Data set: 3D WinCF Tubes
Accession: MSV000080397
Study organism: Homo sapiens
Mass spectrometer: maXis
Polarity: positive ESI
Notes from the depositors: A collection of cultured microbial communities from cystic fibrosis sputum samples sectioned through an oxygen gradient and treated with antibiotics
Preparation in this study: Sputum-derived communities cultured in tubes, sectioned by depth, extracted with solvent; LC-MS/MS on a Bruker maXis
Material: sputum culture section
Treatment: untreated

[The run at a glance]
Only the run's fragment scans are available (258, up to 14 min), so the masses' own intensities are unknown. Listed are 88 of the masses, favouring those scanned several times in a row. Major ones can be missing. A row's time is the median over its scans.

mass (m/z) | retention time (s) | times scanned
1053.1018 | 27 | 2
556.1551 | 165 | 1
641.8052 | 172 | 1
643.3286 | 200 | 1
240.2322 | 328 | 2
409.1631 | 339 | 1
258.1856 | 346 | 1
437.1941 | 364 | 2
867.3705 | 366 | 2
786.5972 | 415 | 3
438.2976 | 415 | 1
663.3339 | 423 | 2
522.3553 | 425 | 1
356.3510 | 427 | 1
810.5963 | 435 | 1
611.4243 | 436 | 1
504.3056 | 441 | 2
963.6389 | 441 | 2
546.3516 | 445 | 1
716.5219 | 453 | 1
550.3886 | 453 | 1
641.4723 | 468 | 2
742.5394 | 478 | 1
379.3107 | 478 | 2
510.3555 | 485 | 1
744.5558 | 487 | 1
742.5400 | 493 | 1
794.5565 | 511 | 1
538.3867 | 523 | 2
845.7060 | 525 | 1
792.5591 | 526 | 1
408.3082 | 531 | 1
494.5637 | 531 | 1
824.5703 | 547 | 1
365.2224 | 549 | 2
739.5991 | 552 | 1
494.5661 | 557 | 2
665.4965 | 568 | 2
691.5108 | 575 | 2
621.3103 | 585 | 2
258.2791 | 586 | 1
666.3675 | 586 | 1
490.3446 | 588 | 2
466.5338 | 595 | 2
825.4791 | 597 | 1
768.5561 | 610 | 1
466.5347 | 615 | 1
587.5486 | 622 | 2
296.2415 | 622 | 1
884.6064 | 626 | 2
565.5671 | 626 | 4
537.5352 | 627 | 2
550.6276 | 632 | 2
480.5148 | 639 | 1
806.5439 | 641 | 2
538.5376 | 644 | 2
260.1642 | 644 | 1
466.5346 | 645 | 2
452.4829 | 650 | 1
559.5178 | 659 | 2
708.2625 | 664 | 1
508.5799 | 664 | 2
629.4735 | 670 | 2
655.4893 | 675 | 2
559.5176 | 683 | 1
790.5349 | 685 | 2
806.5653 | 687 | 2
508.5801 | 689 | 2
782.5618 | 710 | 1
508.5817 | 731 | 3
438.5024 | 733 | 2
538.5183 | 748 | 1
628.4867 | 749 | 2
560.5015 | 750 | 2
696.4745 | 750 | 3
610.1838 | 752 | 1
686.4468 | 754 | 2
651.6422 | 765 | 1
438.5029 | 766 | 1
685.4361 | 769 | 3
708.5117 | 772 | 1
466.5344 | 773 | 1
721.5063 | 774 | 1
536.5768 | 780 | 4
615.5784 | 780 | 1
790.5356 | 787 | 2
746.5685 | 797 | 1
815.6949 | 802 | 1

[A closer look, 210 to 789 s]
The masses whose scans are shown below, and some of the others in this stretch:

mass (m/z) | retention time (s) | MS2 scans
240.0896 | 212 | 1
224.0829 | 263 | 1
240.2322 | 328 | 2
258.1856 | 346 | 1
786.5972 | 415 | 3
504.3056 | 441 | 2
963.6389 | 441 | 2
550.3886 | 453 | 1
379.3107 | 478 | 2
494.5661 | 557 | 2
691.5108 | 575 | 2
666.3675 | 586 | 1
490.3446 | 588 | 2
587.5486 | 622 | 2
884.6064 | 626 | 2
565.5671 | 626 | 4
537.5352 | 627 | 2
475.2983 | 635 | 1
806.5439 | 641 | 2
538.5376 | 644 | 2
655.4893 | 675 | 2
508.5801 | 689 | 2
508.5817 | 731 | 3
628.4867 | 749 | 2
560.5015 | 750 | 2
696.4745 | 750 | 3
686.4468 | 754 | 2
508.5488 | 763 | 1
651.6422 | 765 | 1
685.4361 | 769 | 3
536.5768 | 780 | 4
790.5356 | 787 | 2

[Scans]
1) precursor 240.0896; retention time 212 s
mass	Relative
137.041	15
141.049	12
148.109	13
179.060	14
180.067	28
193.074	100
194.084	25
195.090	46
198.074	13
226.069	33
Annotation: Mass differences fit CH2O2 to 194.084, C2H4O2 to 180.067.

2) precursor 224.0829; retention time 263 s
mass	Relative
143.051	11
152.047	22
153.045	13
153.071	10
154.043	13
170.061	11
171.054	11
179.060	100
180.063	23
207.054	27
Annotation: C13H10N3O+; most likely C13H9N3O as [M+H]+. No structure assigned. This scan alone may not settle the call. Estimated probability 0.90.
Possible structures for C13H9N3O [M+H]+ (probability):
phenazine-1-carboxamide, NC(=O)c1cccc2nc3ccccc3nc12 (0.36)
none of these (0.64)
Fragment ions:
207.054 = C13H7N2O+ (NH3 lost)
179.060 = C12H7N2+ (CH3NO lost)
171.054 = C10H7N2O+ (C3H3N lost)

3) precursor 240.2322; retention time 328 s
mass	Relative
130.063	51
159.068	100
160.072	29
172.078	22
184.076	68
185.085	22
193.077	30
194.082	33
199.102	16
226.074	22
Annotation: Not annotated.

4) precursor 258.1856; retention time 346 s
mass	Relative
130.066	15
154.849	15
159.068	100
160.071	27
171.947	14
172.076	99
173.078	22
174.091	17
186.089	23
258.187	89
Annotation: Tentative formulas, best first: C17H24NO+ 0.74. If right, neutral C17H23NO, [M+H]+. Assuming C17H24NO+: assigned product ions: 174.091 C11H12NO+, 172.076 C11H10NO+, 130.066 C9H8N+.

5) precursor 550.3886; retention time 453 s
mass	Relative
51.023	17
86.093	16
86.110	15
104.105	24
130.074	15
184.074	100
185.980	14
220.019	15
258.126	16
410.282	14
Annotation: Tentatively the lipid LPC 20:1 or its isomer PC O-20:1 (C28H56NO7P, [M+H]+).

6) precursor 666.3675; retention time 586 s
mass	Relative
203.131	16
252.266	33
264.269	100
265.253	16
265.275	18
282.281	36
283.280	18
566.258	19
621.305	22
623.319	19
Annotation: Mass differences fit C2H7N to 621.305.

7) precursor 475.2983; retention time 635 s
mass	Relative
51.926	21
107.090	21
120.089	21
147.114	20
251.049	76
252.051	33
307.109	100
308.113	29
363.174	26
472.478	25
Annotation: Tentative composition C28H44O4P+. Some main peaks are unassigned, so the spectrum may be mixed.

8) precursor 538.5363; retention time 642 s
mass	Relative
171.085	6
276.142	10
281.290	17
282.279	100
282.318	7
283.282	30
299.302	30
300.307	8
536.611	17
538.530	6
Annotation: Tentative composition C34H69N2O2+. The selected precursor is its M+1 isotope peak. Estimated probability 0.56.

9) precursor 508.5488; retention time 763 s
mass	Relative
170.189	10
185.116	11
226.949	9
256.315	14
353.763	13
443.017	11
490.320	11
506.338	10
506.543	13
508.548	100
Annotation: Tentative composition C34H70NO+. This scan alone may not settle the call.

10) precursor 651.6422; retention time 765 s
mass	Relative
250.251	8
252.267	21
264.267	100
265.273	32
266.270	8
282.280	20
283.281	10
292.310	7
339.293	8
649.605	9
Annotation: Tentative composition C42H84NO3+. The selected precursor is its M+1 isotope peak. Estimated probability 0.58.

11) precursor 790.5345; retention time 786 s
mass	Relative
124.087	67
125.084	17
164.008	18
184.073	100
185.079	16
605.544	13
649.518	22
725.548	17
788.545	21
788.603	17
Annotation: Tentative composition C45H77NO8P+. Estimated probability 0.74.
Fragment ions:
649.518 = C43H69O4+ (C2H8NO4P lost)

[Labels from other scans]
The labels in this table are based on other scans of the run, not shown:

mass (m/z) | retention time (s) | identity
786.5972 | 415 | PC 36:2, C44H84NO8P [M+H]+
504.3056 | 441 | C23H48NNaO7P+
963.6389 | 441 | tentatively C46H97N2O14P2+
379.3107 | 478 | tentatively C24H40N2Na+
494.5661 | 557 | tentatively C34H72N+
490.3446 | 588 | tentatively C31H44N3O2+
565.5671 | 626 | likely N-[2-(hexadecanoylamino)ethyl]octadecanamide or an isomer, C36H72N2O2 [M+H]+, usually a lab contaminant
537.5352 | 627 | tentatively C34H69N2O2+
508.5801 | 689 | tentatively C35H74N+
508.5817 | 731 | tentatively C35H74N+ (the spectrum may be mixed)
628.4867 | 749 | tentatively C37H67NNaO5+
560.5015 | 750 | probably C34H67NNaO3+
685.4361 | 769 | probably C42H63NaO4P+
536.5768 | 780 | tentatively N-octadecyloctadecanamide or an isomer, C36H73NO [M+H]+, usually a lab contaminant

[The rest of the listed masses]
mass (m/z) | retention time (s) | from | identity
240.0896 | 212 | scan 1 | unknown
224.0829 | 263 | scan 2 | probably C13H9N3O [M+H]+
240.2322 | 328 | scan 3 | unknown
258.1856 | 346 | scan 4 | unknown
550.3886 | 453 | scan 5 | tentatively LPC 20:1 or its isomer PC O-20:1, C28H56NO7P [M+H]+
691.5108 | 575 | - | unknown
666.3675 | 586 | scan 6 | unknown
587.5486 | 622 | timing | probably [M+Na]+ of the molecule that gives 565.5671 (likely N-[2-(hexadecanoylamino)ethyl]octadecanamide or an isomer), usually a lab contaminant
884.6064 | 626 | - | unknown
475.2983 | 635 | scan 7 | tentatively C28H44O4P+ (the spectrum may be mixed)
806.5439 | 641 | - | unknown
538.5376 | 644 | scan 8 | perhaps an isotope peak of C34H69N2O2+
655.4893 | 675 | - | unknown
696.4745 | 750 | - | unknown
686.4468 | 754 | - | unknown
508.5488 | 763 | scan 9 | tentatively C34H70NO+
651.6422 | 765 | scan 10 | perhaps an isotope peak of C42H84NO3+
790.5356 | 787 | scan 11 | tentatively C45H77NO8P+

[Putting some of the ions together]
- At 626 s, 2 masses probably come from one molecule, likely N-[2-(hexadecanoylamino)ethyl]octadecanamide or an isomer (C36H72N2O2), usually a lab contaminant: 565.5671 [M+H]+ and 587.5486 [M+Na]+.